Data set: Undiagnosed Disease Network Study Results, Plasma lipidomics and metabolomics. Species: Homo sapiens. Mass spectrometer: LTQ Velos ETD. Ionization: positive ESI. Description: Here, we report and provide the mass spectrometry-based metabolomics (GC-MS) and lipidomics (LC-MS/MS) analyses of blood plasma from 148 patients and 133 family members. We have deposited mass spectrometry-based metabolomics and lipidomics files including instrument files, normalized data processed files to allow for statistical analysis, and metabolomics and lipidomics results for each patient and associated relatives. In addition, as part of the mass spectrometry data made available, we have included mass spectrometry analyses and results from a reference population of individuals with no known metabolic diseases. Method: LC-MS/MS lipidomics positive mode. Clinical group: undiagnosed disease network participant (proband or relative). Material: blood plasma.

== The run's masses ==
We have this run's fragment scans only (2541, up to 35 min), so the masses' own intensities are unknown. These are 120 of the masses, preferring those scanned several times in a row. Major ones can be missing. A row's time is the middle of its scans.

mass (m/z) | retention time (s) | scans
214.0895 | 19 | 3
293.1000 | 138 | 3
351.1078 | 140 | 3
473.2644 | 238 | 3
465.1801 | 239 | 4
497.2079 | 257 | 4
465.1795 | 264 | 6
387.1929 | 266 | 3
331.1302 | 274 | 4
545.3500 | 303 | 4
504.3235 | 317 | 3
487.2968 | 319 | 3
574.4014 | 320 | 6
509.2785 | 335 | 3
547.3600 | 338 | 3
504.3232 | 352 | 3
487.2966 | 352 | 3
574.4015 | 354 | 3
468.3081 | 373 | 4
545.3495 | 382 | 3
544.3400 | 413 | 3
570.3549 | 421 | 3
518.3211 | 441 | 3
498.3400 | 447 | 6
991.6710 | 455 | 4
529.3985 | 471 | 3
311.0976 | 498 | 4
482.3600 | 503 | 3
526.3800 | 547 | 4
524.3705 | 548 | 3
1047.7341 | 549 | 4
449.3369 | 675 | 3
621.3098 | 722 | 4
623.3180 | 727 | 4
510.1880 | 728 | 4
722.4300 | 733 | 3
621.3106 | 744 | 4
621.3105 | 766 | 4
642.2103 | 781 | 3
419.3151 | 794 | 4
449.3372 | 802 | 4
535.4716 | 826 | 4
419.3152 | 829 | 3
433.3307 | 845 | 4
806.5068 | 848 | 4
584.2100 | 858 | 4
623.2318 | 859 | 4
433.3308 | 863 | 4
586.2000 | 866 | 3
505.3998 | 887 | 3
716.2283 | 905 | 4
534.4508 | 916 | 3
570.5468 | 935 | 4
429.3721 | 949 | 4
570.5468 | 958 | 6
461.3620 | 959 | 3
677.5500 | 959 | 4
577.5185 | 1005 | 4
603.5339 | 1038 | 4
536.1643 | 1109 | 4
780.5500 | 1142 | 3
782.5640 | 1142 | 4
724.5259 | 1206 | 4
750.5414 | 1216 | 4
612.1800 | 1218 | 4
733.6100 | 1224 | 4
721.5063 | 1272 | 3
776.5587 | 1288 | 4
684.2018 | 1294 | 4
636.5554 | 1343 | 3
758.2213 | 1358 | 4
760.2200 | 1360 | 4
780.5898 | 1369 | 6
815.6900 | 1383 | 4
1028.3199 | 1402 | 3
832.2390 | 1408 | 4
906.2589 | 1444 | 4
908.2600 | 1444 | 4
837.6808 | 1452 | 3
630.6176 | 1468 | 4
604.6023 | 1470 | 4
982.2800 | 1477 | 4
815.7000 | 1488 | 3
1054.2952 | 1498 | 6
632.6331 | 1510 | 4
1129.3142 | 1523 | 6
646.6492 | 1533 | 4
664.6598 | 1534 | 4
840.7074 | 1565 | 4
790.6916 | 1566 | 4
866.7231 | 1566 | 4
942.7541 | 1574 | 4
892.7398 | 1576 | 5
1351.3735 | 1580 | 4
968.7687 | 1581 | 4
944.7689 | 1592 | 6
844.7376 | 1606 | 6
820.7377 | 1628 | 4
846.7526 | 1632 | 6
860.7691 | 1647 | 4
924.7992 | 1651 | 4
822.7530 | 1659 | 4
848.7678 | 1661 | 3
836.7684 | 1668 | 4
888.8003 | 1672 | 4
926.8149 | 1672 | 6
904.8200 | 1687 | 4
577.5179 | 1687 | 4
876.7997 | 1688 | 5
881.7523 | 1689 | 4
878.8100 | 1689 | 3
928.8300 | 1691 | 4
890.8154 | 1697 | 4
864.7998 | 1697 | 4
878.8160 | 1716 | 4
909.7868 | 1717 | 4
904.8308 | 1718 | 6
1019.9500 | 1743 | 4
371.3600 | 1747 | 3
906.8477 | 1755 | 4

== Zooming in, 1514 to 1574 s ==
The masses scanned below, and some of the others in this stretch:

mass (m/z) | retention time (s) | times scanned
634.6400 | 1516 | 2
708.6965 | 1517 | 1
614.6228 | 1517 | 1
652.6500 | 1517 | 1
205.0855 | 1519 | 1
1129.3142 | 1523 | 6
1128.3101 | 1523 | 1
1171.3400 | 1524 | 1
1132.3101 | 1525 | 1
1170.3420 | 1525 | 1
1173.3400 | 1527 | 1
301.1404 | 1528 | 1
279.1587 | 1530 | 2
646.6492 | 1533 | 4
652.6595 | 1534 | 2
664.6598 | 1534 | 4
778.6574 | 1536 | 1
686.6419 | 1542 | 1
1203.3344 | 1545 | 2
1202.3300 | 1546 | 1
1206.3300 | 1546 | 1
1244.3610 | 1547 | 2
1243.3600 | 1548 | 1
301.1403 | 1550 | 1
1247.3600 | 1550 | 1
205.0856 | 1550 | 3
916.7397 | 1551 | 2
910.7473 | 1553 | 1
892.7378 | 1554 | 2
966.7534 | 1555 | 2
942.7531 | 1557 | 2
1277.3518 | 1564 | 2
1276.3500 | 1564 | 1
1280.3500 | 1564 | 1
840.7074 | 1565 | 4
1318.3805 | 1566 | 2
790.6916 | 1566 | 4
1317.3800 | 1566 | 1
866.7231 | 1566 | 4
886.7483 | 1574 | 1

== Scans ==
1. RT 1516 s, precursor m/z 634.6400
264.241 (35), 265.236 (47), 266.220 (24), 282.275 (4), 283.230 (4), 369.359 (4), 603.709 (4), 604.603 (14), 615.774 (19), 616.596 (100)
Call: Tentative composition C42H82NO2+. What was isolated is the M+2 isotope of that ion.

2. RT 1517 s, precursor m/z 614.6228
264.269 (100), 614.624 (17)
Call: Likely the lipid Cer 42:1;O2 (C42H83NO3, [M+H-2H2O]+). Estimated probability 0.88.
Peaks:
- 614.624 = C42H80NO+ (precursor)
- 264.269 = C18H34N+

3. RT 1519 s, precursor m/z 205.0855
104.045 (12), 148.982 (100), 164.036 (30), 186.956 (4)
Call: The ion is C12H13O3+. A better scan would help confirm this. Much of the strong signal is not assigned to this ion.

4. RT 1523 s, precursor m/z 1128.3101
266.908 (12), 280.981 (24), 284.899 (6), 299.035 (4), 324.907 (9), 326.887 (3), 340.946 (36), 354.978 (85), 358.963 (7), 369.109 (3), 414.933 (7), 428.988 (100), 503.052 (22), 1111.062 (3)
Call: Reads as siloxane background ion. A better scan would help confirm this. Estimated probability 0.93.

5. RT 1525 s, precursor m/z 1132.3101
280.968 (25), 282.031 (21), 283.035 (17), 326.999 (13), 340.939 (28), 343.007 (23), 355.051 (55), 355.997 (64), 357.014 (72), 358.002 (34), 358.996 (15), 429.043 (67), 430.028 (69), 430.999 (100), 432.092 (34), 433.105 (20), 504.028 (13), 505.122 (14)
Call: Reads as siloxane background ion. A better scan would help confirm this. Estimated probability 0.93.

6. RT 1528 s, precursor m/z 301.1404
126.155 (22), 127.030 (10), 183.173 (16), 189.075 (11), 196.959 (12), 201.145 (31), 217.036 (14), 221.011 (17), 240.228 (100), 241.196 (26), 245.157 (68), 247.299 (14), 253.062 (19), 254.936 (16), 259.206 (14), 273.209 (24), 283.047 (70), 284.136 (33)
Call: Tentative composition C16H22NaO4+. A better scan would help confirm this. Much of the strong signal is not assigned to this ion.

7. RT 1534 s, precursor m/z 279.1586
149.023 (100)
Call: Likely formula C16H22O4 ([M+H]+, ion C16H23O4+). Estimated probability 0.77. Likely class: Benzene and substituted derivatives.
Peaks:
- 149.023 = C8H5O3+ (loss of C8H18O)
Candidates for C16H22O4 [M+H]+, with the chance of each:
- 0.27 Dibutyl phthalate, CCCCOC(=O)c1ccccc1C(=O)OCCCC
- 0.07 Octyl hydrogen phthalate, CCCCCCCCOC(=O)c1ccccc1C(=O)O
- 0.07 Diisobutyl phthalate, CC(C)COC(=O)c1ccccc1C(=O)OCC(C)C
- 0.59 none of these

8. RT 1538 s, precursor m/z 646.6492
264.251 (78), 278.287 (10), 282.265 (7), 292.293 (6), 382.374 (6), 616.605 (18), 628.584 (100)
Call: Tentative composition C43H84NO2+. A better scan would help confirm this. Much of the strong signal is not assigned to this ion.

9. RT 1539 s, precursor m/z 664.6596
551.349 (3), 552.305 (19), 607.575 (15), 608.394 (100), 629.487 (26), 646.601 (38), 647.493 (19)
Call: Tentative composition C43H86NO3+. A better scan would help confirm this. Much of the strong signal is not assigned to this ion.

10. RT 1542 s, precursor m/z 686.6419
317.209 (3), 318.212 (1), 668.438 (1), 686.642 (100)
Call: Tentative composition C45H84NO3+. A better scan would help confirm this.

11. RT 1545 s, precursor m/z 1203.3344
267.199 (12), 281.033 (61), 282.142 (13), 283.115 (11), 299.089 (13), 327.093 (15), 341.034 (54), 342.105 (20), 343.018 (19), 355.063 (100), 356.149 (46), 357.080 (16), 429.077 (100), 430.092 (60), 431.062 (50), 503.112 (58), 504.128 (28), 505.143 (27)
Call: Reads as siloxane background ion. A better scan would help confirm this. Estimated probability 0.93.

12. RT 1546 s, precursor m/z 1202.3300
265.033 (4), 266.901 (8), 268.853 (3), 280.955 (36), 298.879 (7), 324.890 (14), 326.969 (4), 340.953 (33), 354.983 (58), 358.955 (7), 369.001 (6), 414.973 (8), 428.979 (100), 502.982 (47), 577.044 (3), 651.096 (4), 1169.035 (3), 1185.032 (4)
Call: Reads as siloxane background ion. A better scan would help confirm this. Estimated probability 0.93.

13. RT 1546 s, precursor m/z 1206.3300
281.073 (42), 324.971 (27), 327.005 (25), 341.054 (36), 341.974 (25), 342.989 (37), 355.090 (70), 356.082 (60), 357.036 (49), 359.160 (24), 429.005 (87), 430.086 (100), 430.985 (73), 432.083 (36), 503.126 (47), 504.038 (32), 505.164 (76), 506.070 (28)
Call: Reads as siloxane background ion. A better scan would help confirm this. Estimated probability 0.93.

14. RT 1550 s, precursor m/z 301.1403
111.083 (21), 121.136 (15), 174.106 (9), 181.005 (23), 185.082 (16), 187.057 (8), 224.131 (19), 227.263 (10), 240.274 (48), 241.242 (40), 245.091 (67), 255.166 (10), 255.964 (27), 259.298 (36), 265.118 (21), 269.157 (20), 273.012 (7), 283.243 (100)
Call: Tentative composition C16H22NaO4+. A better scan would help confirm this. Much of the strong signal is not assigned to this ion.

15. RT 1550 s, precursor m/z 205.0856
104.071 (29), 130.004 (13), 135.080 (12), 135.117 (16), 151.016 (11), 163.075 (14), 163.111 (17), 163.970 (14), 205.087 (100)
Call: Tentative composition C12H13O3+. A better scan would help confirm this.

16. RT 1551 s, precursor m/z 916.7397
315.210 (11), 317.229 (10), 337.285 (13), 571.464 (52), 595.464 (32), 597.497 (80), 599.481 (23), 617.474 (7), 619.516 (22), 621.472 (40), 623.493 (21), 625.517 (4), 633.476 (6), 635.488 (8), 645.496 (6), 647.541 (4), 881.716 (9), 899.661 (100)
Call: Tentative composition C59H98NO6+.

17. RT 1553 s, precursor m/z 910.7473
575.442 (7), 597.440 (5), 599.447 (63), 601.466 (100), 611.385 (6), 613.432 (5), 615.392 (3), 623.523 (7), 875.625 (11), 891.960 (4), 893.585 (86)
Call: Tentative composition C57H100NO7+. A better scan would help confirm this.

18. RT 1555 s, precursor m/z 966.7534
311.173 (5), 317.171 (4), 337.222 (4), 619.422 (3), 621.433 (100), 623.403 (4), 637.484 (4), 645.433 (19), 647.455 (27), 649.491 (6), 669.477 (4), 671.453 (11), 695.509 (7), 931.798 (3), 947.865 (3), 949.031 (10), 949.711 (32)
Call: Tentative composition C63H100NO6+. Estimated probability 0.76. Likely class: Glycerolipids.
Peaks:
- 671.453 = C43H61NO5+•
- 647.455 = C41H61NO5+•
- 621.433 = C43H57O3+

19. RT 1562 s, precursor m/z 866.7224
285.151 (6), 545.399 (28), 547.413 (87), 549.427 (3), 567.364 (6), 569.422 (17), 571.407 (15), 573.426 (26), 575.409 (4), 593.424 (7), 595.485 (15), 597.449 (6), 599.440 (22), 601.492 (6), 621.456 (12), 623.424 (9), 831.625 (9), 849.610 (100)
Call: Tentative composition C55H96NO6+. Much of the strong signal is not assigned to this ion.

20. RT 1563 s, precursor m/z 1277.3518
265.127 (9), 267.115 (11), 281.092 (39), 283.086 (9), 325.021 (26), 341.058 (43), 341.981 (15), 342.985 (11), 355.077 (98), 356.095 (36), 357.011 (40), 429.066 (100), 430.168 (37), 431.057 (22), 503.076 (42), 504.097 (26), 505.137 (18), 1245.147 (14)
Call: Reads as siloxane background ion. A better scan would help confirm this. Estimated probability 0.93.

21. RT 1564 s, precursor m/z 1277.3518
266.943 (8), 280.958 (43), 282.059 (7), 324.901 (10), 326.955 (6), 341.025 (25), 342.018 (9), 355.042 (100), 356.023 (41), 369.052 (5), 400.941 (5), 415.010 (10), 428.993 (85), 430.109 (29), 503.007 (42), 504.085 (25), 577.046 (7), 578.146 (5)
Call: Reads as siloxane background ion. A better scan would help confirm this. Estimated probability 0.93.

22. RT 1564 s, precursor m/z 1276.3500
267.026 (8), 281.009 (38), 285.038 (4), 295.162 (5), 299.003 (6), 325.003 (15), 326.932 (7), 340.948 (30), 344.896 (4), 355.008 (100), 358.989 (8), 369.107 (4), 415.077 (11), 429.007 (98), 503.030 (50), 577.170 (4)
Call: Reads as siloxane background ion. A better scan would help confirm this. Estimated probability 0.93.

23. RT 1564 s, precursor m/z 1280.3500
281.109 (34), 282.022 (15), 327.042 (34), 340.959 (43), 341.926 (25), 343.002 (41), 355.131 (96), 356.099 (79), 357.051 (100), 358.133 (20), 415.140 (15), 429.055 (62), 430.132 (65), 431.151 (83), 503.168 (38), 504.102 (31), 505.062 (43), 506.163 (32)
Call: Reads as siloxane background ion. A better scan would help confirm this. Estimated probability 0.93.

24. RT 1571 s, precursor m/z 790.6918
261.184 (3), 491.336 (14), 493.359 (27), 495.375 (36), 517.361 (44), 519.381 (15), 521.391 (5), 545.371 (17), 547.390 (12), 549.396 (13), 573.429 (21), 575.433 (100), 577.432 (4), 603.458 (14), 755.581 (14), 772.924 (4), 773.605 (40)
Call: Tentative composition C49H92NO6+. A better scan would help confirm this. Much of the strong signal is not assigned to this ion.

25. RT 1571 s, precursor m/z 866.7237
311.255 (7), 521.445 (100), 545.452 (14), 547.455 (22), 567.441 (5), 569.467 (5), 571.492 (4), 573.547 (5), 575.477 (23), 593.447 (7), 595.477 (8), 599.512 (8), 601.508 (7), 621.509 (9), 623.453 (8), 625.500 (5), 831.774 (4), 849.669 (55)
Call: Tentative composition C55H96NO6+.

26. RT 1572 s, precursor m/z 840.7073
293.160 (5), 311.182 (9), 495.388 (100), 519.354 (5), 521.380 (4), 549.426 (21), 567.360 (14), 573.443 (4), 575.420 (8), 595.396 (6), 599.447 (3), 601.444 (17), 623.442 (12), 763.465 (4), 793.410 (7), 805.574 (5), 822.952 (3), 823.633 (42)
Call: Tentative composition C53H94NO6+.

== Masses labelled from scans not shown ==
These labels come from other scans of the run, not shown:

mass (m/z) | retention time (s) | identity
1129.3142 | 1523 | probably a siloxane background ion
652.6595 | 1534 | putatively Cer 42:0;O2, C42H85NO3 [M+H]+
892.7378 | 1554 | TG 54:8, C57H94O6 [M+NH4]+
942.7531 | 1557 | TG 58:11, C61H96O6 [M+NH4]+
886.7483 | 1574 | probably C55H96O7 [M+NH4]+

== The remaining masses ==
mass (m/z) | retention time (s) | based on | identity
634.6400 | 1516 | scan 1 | perhaps an isotope peak of C42H82NO2+
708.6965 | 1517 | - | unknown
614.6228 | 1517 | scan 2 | likely Cer 42:1;O2, C42H83NO3 [M+H-2H2O]+
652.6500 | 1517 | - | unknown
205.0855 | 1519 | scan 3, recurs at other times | probably C12H13O3+ (the spectrum may be mixed) (perhaps background, or a peak's tail)
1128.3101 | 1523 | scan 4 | probably a siloxane background ion
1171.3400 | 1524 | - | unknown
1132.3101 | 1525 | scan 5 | probably a siloxane background ion
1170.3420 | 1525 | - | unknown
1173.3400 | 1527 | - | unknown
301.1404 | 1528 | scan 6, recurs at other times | tentatively C16H22NaO4+ (the spectrum may be mixed) (perhaps background, or a peak's tail)
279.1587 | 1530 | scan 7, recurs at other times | probably C16H22O4 [M+H]+ (perhaps background, or a peak's tail)
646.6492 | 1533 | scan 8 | tentatively C43H84NO2+ (the spectrum may be mixed)
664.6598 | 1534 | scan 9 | tentatively C43H86NO3+ (the spectrum may be mixed)
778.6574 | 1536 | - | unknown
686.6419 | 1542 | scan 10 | tentatively C45H84NO3+
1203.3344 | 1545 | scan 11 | probably a siloxane background ion
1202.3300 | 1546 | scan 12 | probably a siloxane background ion
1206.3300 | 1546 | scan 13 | probably a siloxane background ion
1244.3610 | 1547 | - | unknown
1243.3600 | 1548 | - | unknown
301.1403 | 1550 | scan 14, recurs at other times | tentatively C16H22NaO4+ (the spectrum may be mixed) (perhaps background, or a peak's tail)
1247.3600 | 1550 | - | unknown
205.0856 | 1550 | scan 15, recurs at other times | tentatively C12H13O3+ (perhaps background, or a peak's tail)
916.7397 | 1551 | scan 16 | tentatively C59H98NO6+
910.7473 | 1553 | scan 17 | tentatively C57H100NO7+
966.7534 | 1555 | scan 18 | tentatively C63H100NO6+
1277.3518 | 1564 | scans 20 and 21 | probably a siloxane background ion
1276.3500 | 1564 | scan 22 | probably a siloxane background ion
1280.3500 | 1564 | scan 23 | probably a siloxane background ion
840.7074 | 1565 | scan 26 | tentatively C53H94NO6+
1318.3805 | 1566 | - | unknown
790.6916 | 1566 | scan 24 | tentatively C49H92NO6+ (the spectrum may be mixed)
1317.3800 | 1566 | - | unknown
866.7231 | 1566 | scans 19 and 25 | tentatively C55H96NO6+ (the spectrum may be mixed)